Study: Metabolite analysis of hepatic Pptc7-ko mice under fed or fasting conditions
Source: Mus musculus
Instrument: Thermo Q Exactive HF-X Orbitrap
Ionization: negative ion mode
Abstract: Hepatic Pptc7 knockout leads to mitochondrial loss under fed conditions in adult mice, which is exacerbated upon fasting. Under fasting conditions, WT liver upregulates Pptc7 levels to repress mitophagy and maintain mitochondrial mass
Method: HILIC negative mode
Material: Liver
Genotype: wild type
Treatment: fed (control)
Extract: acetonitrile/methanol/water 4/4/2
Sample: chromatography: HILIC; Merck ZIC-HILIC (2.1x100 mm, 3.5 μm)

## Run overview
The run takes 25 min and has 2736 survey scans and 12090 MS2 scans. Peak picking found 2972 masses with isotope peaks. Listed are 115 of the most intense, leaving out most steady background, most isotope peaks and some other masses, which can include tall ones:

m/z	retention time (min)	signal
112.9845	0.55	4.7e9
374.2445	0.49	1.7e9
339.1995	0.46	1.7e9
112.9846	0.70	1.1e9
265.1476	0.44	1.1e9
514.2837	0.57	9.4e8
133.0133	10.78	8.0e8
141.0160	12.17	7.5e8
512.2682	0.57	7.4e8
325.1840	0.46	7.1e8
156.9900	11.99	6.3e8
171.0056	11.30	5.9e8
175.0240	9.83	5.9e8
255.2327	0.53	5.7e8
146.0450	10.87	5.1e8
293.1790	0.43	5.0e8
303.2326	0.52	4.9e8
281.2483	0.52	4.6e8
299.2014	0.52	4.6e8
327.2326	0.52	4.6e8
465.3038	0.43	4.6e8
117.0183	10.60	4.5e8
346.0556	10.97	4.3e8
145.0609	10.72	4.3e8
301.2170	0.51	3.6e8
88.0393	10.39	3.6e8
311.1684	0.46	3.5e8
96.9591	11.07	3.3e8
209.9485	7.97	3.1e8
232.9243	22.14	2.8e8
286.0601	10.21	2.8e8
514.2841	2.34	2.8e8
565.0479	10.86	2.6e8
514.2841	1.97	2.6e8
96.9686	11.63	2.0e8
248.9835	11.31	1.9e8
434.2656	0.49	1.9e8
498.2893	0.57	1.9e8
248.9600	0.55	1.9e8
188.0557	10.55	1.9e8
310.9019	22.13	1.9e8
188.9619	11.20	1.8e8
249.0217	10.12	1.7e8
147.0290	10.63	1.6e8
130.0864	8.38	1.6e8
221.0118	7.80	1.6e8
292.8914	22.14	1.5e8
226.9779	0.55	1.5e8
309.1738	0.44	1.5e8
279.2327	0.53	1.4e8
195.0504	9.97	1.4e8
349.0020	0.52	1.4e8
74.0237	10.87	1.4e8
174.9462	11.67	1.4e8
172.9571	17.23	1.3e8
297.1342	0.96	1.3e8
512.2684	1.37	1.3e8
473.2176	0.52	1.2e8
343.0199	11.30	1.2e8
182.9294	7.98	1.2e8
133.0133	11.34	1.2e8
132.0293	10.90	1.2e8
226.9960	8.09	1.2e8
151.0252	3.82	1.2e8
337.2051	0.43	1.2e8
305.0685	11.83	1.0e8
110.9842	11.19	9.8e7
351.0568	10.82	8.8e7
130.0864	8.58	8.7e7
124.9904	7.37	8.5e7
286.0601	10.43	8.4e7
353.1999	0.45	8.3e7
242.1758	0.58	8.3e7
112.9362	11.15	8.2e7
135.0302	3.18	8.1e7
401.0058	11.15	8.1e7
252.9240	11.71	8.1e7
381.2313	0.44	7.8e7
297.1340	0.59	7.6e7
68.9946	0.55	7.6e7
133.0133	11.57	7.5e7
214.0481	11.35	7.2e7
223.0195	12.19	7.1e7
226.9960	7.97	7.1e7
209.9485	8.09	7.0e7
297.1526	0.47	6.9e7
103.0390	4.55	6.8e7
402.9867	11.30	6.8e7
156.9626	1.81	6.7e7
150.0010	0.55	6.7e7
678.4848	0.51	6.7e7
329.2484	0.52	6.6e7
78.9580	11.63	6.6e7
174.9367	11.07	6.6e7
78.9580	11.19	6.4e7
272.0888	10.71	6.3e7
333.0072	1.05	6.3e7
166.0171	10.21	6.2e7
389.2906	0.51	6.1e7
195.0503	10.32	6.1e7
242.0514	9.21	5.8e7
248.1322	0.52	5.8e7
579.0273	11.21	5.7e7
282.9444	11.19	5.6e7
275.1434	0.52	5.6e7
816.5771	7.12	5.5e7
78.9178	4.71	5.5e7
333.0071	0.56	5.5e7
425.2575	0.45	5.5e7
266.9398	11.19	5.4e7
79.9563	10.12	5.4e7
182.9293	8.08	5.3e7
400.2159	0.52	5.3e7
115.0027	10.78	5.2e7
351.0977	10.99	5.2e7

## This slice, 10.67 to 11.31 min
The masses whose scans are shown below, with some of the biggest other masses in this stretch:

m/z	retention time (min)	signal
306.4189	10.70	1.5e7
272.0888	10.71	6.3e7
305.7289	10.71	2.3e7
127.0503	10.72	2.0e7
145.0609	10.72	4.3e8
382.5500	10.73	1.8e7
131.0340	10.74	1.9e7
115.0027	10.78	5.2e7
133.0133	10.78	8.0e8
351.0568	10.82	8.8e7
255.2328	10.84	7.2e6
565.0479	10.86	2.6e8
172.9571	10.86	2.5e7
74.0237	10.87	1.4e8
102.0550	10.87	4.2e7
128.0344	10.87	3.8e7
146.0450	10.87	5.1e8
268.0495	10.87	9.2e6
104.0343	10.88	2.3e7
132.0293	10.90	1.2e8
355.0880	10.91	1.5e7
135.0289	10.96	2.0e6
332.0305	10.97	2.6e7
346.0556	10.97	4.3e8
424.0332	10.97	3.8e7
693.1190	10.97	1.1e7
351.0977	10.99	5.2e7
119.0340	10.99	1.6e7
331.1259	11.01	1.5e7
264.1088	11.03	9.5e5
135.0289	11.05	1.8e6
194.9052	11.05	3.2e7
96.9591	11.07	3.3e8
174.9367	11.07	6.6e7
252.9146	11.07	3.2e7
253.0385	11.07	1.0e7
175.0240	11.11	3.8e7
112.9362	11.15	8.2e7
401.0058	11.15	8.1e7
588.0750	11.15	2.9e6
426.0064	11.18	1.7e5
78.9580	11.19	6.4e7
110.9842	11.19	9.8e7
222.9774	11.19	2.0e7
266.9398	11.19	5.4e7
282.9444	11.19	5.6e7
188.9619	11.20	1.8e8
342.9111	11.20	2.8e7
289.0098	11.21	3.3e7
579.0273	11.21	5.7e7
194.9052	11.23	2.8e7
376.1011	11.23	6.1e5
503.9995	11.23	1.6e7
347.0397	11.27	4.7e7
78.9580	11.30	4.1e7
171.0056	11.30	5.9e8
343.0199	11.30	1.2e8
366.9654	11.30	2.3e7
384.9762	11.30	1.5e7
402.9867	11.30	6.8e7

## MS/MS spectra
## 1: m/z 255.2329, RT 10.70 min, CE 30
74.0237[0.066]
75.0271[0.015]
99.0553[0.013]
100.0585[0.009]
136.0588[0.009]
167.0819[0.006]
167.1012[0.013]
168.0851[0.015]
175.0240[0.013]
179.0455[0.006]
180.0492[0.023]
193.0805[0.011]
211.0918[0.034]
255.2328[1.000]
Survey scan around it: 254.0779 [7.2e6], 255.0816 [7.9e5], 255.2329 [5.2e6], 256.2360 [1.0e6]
Ion formula probably C16H31O2-.

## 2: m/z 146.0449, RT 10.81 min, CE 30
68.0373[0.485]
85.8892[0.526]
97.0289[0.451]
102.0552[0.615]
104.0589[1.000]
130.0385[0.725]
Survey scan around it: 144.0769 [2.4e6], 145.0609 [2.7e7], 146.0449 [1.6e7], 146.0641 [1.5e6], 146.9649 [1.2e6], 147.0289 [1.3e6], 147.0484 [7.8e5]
Ion formula C5H8NO4-; adduct and structure open. Some main peaks are unassigned, so the spectrum may be mixed.

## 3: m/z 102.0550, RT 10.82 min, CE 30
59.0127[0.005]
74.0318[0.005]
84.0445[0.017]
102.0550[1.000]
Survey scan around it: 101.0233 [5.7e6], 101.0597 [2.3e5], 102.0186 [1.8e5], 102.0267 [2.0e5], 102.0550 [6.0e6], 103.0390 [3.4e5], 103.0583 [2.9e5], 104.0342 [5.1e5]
Appears at about the same time as scan 2, which has this ion among its fragments, so it may be a piece formed before the scan. From this scan alone: C4H8NO2-; most likely C4H9NO2 as [M-H]-. No structure assigned. (p = 0.80).
Assigned peaks:
m/z 59.0127 C2H3O2- (C2H5N lost)
m/z 84.0445 C4H6NO- (H2O lost)
m/z 102.0550 C4H8NO2- (precursor)

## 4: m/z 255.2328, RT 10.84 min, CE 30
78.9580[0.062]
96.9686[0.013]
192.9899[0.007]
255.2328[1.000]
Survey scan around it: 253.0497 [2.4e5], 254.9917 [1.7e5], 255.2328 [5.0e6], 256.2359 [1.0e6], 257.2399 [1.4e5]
Ion formula probably C16H31O2-.

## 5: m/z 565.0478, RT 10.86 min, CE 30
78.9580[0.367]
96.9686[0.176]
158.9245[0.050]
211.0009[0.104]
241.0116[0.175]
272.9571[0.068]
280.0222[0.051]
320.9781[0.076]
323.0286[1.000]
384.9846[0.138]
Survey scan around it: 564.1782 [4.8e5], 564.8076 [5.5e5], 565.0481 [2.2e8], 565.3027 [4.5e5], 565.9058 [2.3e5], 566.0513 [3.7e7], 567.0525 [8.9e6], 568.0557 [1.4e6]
Neutral formula C15H24N2O17P2 ([M-H]-); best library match Uridine diphosphate glucose, SMILES O=c1ccn(C2OC(COP(=O)(O)OP(=O)(O)OC3OC(CO)C(O)C(O)C3O)C(O)C2O)c(=O)[nH]1. A positional isomer or stereoisomer could give the same spectrum.
Assigned peaks:
m/z 78.9580 O3P-
m/z 96.9686 H2O4P-

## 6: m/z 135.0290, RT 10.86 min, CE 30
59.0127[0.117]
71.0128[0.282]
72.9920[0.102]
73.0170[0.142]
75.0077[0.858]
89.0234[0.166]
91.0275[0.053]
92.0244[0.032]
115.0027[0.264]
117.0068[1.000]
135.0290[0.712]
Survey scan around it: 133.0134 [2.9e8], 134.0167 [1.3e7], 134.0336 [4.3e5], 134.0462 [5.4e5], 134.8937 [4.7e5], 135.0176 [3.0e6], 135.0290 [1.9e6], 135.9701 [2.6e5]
Ion formula C4H7O5-; adduct and structure open. (p = 1.00) Class: Organooxygen compounds. The spectrum may be mixed.
Assigned peaks:
m/z 59.0127 C2H3O2- (C2H4O3 lost)
m/z 71.0128 C3H3O2- (CH2O2 + H2O lost)
m/z 72.9920 C2HO3- (C2H6O2 lost)
m/z 75.0077 C2H3O3- (C2H4O2 lost)
m/z 89.0234 C3H5O3- (CH2O2 lost)
m/z 135.0290 C4H7O5- (precursor)

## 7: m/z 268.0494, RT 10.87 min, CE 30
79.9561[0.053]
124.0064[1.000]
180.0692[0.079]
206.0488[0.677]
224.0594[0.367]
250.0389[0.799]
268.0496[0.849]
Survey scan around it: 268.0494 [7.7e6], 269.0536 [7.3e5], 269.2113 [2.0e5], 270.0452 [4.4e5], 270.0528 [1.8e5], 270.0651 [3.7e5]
Likely O=C(O)CCCC(NCCS(=O)(=O)O)C(=O)O (C8H15NO7S, [M-H]-). (p = 0.84).
Assigned peaks:
m/z 124.0064 C2H6NO3S- taurine
m/z 180.0692 C6H14NO3S- (C2O4 lost)
m/z 206.0488 C7H12NO4S- (CH2O3 lost)
m/z 224.0594 C7H14NO5S- (CO2 lost)
m/z 268.0496 C8H14NO7S- (precursor)
Candidates for C8H15NO7S [M-H]-, with the chance of each:
O=C(O)CCCC(NCCS(=O)(=O)O)C(=O)O, p=0.84
none of these, p=0.16

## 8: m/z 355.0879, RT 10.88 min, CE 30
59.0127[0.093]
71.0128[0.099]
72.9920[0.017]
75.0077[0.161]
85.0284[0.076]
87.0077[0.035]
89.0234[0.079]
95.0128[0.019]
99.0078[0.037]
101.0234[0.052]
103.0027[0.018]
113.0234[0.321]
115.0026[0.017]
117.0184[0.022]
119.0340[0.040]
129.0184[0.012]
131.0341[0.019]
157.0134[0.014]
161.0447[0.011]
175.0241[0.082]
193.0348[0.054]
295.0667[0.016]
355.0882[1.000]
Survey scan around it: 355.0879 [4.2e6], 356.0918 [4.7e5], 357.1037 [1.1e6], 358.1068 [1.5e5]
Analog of Lactobionic acid (O=C(O)C(O)C(O)C(OC1OC(CO)C(O)C(O)C1O)C(O)CO); mass difference -2.0157, -H2. (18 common, 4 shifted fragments) That gives C12H20O12 ([M-H]-). The formula is firmer than the structure.
Assigned peaks:
m/z 59.0127 C2H3O2-
m/z 71.0128 C3H3O2-
m/z 72.9920 C2HO3-
m/z 75.0077 C2H3O3-
m/z 85.0284 C4H5O2-
m/z 87.0077 C3H3O3-
m/z 89.0234 C3H5O3-
m/z 95.0128 C5H3O2-
m/z 99.0078 C4H3O3-
m/z 101.0234 C4H5O3-
m/z 113.0234 C5H5O3-
m/z 117.0184 C4H5O4-
m/z 119.0340 C4H7O4-
m/z 129.0184 C5H5O4-
m/z 131.0341 C5H7O4-
m/z 157.0134 C6H5O5-
m/z 161.0447 C6H9O5-
m/z 175.0241 C6H7O6-
m/z 193.0348 C6H9O7-
m/z 355.0882 C12H19O12- (precursor)

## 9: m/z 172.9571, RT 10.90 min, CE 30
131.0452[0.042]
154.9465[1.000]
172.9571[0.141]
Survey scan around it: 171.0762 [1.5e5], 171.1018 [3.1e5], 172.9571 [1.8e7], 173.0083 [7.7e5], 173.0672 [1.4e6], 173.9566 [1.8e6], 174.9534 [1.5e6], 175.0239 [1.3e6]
Reads as inorganic or metal-containing ion. (p = 0.80)

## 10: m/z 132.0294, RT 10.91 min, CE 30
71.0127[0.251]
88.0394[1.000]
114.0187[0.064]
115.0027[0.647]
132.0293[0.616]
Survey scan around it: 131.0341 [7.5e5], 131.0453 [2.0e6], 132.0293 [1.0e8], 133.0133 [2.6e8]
C4H7NO4, seen as [M-H]-; assigned to Aspartic acid, NC(CC(=O)O)C(=O)O. (p = 0.97).
Assigned peaks:
m/z 71.0127 C3H3O2- (CH3NO2 lost)
m/z 88.0394 C3H6NO2- (CO2 lost)
m/z 114.0187 C4H4NO3- (H2O lost)
m/z 115.0027 C4H3O4- (NH3 lost)
m/z 132.0293 C4H6NO4- (precursor)
Candidates for C4H7NO4 [M-H]-, with the chance of each:
Aspartic acid, NC(CC(=O)O)C(=O)O, p=0.97
none of these, p=0.03

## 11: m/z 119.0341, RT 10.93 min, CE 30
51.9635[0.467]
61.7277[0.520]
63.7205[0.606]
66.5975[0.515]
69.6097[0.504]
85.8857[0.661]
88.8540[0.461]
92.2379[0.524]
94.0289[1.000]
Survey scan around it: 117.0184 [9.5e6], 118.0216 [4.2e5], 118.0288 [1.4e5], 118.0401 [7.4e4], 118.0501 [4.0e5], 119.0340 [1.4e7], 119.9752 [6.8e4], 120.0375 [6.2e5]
Ion formula C4H7O4-; adduct and structure open. This scan alone may not settle the call. Some main peaks are unassigned, so the spectrum may be mixed.

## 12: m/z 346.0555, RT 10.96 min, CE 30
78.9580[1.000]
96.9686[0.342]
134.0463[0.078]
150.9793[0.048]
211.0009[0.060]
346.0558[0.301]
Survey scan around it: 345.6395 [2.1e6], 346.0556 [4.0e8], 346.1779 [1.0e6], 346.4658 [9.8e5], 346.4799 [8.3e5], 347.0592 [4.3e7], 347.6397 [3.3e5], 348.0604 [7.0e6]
Neutral formula C10H14N5O7P ([M-H]-); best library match adenosine 5'-monophosphate, SMILES c1nc2c(N)ncnc2n1C1OC(COP(=O)(O)O)C(O)C1O. Could also be 3'-AMP (Nc1ncnc2c1ncn2C1OC(CO)C(OP(=O)(O)O)C1O).
Assigned peaks:
m/z 78.9580 O3P-
m/z 96.9686 H2O4P-
m/z 134.0463 C5H4N5-
m/z 346.0558 C10H13N5O7P- (precursor)

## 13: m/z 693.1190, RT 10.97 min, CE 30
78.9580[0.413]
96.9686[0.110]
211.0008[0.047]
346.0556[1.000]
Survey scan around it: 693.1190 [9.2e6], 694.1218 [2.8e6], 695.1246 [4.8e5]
Comes out with scan 12, and the two masses fit one molecule, C10H14N5O7P, as [M-H]- there and [2M-H]- here. That would make the ion C20H27N10O14P2-.
Assigned peaks:
m/z 78.9580 O3P-
m/z 96.9686 H2O4P-

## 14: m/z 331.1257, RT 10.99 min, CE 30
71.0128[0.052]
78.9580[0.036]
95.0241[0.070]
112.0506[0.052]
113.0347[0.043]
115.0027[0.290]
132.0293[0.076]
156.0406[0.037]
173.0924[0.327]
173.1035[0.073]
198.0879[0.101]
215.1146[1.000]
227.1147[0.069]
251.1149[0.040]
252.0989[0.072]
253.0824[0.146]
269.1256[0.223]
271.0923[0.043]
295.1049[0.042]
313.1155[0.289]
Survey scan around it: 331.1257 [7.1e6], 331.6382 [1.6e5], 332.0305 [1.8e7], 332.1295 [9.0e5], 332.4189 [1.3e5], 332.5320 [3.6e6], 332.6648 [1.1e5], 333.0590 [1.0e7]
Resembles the [M-H]- spectrum of Argininosuccinic acid (N=C(NCCCC(N)C(=O)O)NC(CC(=O)O)C(=O)O, m/z 289.1154); the precursor differs by +C2H2O. 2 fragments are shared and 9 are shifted. So [M-H]- of C12H20N4O7. The scaffold is a hypothesis.
Assigned peaks:
m/z 115.0027 C4H3O4-
m/z 132.0293 C4H6NO4-
m/z 173.0924 C7H13N2O3-
m/z 173.1035 C6H13N4O2-
m/z 253.0824 C11H13N2O5- (CH6N2O2 lost)
m/z 271.0923 C11H15N2O6- (CH4N2O lost)

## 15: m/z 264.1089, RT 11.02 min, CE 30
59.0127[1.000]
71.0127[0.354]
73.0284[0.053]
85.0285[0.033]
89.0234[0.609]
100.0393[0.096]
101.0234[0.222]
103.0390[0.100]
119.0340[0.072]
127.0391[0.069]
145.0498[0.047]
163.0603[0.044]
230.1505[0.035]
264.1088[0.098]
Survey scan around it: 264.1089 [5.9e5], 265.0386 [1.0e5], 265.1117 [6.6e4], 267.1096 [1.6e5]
Ion formula C10H18NO7-; adduct and structure open. (p = 0.99).
Assigned peaks:
m/z 59.0127 C2H3O2-
m/z 71.0127 C3H3O2-
m/z 73.0284 C3H5O2-
m/z 89.0234 C3H5O3-
m/z 100.0393 C4H6NO2-
m/z 101.0234 C4H5O3-
m/z 103.0390 C4H7O3-
m/z 119.0340 C4H7O4-
m/z 127.0391 C6H7O3-
m/z 145.0498 C6H9O4-
m/z 163.0603 C6H11O5-
m/z 264.1088 C10H18NO7- (precursor)

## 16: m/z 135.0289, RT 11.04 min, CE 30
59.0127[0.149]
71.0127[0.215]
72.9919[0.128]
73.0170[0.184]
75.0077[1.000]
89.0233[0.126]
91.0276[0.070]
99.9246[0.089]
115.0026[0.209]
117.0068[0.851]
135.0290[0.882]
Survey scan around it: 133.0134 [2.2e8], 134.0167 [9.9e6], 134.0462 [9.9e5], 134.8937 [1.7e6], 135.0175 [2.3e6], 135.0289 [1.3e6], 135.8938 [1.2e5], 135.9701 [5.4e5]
Ion formula C4H7O5-; adduct and structure open. (p = 1.00). Class: Organooxygen compounds.
Assigned peaks:
m/z 59.0127 C2H3O2- (C2H4O3 lost)
m/z 71.0127 C3H3O2- (CH2O2 + H2O lost)
m/z 72.9919 C2HO3- (C2H6O2 lost)
m/z 75.0077 C2H3O3- (C2H4O2 lost)
m/z 89.0233 C3H5O3- (CH2O2 lost)
m/z 135.0290 C4H7O5- (precursor)

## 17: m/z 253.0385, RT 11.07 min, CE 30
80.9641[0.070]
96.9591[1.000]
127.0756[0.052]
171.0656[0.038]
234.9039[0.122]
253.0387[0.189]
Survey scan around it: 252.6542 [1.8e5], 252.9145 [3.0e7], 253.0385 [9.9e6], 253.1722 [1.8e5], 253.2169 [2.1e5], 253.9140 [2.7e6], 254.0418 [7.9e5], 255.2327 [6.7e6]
C8H13O7S-; most likely C8H14O7S as [M-H]-. No structure assigned. (p = 0.99).
Assigned peaks:
m/z 80.9641 HO3S-
m/z 96.9591 HO4S-
m/z 127.0756 C7H11O2-
m/z 253.0387 C8H13O7S- (precursor)

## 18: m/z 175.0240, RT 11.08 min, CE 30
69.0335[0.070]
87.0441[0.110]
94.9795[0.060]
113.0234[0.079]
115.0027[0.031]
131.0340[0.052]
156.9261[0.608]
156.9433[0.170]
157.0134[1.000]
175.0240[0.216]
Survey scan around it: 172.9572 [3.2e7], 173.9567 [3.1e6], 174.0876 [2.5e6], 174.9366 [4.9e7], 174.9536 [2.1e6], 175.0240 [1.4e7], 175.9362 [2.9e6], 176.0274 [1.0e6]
Ion formula C6H7O6-; adduct and structure open. (p = 1.00).
Assigned peaks:
m/z 69.0335 C4H5O-
m/z 87.0441 C4H7O2- (C2O4 lost)
m/z 113.0234 C5H5O3- (CH2O3 lost)
m/z 131.0340 C5H7O4- (CO2 lost)
m/z 157.0134 C6H5O5- (H2O lost)
m/z 175.0240 C6H7O6- (precursor)

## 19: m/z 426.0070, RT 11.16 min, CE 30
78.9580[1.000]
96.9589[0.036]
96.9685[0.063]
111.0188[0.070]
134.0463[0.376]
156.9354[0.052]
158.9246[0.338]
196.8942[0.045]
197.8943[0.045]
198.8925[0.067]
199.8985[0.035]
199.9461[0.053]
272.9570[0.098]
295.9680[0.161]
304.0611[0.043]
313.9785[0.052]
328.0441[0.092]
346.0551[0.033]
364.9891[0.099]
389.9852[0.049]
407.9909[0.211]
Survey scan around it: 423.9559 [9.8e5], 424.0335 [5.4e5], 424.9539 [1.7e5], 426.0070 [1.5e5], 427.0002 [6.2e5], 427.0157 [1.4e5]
Reads as inorganic or metal-containing ion. (p = 0.65)

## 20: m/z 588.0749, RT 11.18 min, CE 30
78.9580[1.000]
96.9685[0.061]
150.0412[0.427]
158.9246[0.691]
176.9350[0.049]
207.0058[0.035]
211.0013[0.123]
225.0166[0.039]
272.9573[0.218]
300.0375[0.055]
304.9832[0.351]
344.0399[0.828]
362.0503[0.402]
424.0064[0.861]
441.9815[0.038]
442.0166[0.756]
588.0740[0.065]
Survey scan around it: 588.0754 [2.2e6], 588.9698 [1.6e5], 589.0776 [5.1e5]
GDP-L-fucose, C16H25N5O15P2, [M-H]-, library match (level 2). SMILES CC1OC(OP(=O)(O)OP(=O)(O)OCC2OC(n3cnc4c(=O)[nH]c(N)nc43)C(O)C2O)C(O)C(O)C1O Regioisomers cannot be ruled out by MS2.
Assigned peaks:
m/z 78.9580 O3P-
m/z 150.0412 C5H4N5O-
m/z 442.0166 C15H14N3O9P2-
m/z 588.0740 C16H24N5O15P2- (precursor)

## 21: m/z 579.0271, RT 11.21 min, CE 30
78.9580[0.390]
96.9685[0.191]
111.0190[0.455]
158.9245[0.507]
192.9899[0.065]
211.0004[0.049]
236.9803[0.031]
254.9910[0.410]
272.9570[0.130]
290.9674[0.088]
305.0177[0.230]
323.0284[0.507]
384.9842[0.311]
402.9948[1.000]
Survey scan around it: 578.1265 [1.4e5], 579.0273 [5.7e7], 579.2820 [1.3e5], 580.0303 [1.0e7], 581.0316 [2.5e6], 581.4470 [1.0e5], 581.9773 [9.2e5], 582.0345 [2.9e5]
[M-H]-, C15H22N2O18P2, OC1C(O)C(COP(=O)(O)OP(=O)(O)OC2OC(C(=O)O)C(O)C(O)C2O)OC1n1ccc(=O)[nH]c1=O, Uridine 5'-diphosphoglucuronic acid [level 2] A positional isomer or stereoisomer could give the same spectrum.
Assigned peaks:
m/z 78.9580 O3P-
m/z 96.9685 H2O4P-
m/z 111.0190 C4H3N2O2-
m/z 192.9899 C5H6O6P-
m/z 211.0004 C5H8O7P-

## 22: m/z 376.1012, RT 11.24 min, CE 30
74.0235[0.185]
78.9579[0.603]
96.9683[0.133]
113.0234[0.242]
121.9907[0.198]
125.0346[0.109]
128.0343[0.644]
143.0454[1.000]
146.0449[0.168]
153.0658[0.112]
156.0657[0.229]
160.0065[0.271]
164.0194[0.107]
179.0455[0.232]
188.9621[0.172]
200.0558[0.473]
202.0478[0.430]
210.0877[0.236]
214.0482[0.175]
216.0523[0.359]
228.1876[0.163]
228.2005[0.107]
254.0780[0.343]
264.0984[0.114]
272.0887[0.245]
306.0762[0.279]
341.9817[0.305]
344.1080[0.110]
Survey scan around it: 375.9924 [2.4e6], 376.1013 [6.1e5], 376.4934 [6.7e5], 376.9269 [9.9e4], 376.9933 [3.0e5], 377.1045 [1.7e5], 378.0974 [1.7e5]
Formula: undetermined. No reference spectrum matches. The spectrum may be mixed.

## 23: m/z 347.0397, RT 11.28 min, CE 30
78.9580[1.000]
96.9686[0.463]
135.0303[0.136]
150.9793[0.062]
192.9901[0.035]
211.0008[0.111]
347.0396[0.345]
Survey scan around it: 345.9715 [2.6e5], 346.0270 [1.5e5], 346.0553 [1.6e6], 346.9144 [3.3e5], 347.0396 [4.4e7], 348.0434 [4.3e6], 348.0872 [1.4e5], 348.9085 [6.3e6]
Neutral formula C10H13N4O8P ([M-H]-); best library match Inosine-5'-monophosphate, SMILES O=P(O)(O)OCC1OC(n2cnc3c(O)ncnc32)C(O)C1O.
Assigned peaks:
m/z 78.9580 O3P- metaphosphate
m/z 96.9686 H2O4P- dihydrogen phosphate
m/z 135.0303 C5H3N4O-
m/z 347.0396 C10H12N4O8P- (precursor)

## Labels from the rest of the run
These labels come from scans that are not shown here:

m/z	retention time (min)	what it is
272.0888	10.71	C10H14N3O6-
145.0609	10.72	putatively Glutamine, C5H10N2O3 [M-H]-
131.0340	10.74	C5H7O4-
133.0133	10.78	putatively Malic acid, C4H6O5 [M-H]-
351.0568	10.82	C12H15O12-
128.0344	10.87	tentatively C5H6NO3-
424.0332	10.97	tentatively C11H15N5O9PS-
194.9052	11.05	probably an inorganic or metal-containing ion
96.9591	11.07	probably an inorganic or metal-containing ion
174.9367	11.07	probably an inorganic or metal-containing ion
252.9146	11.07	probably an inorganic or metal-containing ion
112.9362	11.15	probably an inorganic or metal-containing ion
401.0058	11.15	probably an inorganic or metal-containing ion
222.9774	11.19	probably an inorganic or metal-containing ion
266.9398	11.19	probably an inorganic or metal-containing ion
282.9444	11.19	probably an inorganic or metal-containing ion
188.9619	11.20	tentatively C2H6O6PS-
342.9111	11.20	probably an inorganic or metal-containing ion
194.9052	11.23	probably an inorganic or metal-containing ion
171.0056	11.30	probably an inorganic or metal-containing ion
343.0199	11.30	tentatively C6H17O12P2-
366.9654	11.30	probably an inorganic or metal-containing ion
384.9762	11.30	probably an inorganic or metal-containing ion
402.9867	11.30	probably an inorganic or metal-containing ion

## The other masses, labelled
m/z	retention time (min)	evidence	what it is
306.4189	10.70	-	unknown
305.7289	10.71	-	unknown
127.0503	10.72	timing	probably [M-H-H2O]- of the molecule that gives 145.0609 (putatively Glutamine)
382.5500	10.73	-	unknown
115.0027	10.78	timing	probably [M-H-H2O]- of the molecule that gives 133.0133 (putatively Malic acid)
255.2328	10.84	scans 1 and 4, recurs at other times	tentatively C16H31O2- (perhaps background, or a peak's tail)
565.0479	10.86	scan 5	putatively Uridine diphosphate glucose or an isomer, C15H24N2O17P2 [M-H]-
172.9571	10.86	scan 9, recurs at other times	probably an inorganic or metal-containing ion (perhaps background, or a peak's tail)
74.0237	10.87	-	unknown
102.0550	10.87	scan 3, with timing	C4H8NO2-, probably an in-source fragment of the molecule that gives 146.0450 (C5H8NO4-)
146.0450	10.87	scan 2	probably C5H8NO4- (the spectrum may be mixed)
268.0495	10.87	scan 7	likely O=C(O)CCCC(NCCS(=O)(=O)O)C(=O)O, C8H15NO7S [M-H]-
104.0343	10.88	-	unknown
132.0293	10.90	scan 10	Aspartic acid, C4H7NO4 [M-H]-
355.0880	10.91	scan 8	probably C12H20O12 [M-H]-
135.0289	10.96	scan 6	C4H7O5- (the spectrum may be mixed)
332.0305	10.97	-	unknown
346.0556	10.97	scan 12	putatively adenosine 5'-monophosphate or an isomer, C10H14N5O7P [M-H]-
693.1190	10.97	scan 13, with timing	probably [2M-H]- of the molecule that gives 346.0556 (putatively adenosine 5'-monophosphate or an isomer)
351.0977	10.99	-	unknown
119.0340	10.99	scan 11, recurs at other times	probably C4H7O4- (the spectrum may be mixed) (perhaps background, or a peak's tail)
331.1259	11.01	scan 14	probably C12H20N4O7 [M-H]-
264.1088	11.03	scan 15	C10H18NO7-
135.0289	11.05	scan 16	C4H7O5-
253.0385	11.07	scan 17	probably C8H14O7S [M-H]-
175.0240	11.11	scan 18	C6H7O6-
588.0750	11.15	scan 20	putatively GDP-L-fucose or an isomer, C16H25N5O15P2 [M-H]-
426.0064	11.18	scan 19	probably an inorganic or metal-containing ion
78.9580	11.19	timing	probably an in-source fragment of the molecule that gives 579.0273 (putatively Uridine 5'-diphosphoglucuronic acid or an isomer)
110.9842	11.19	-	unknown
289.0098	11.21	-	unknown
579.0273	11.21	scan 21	putatively Uridine 5'-diphosphoglucuronic acid or an isomer, C15H22N2O18P2 [M-H]-
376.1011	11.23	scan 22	unknown
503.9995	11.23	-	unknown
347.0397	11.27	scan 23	putatively Inosine-5'-monophosphate, C10H13N4O8P [M-H]-
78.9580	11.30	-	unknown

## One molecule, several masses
- At 10.72 min, 2 masses probably come from one molecule, putatively Glutamine (C5H10N2O3): 145.0609 [M-H]- and 127.0503 [M-H-H2O]-.
- At 10.78 min, 2 masses probably come from one molecule, putatively Malic acid (C4H6O5): 133.0133 [M-H]- and 115.0027 [M-H-H2O]-.
- At 10.97 min, 2 masses probably come from one molecule, putatively adenosine 5'-monophosphate or an isomer (C10H14N5O7P): 346.0556 [M-H]- and 693.1190 [2M-H]-.
- At 11.21 min, 2 masses probably come from one molecule, putatively Uridine 5'-diphosphoglucuronic acid or an isomer (C15H22N2O18P2): 579.0273 [M-H]- and 78.9580 fragment.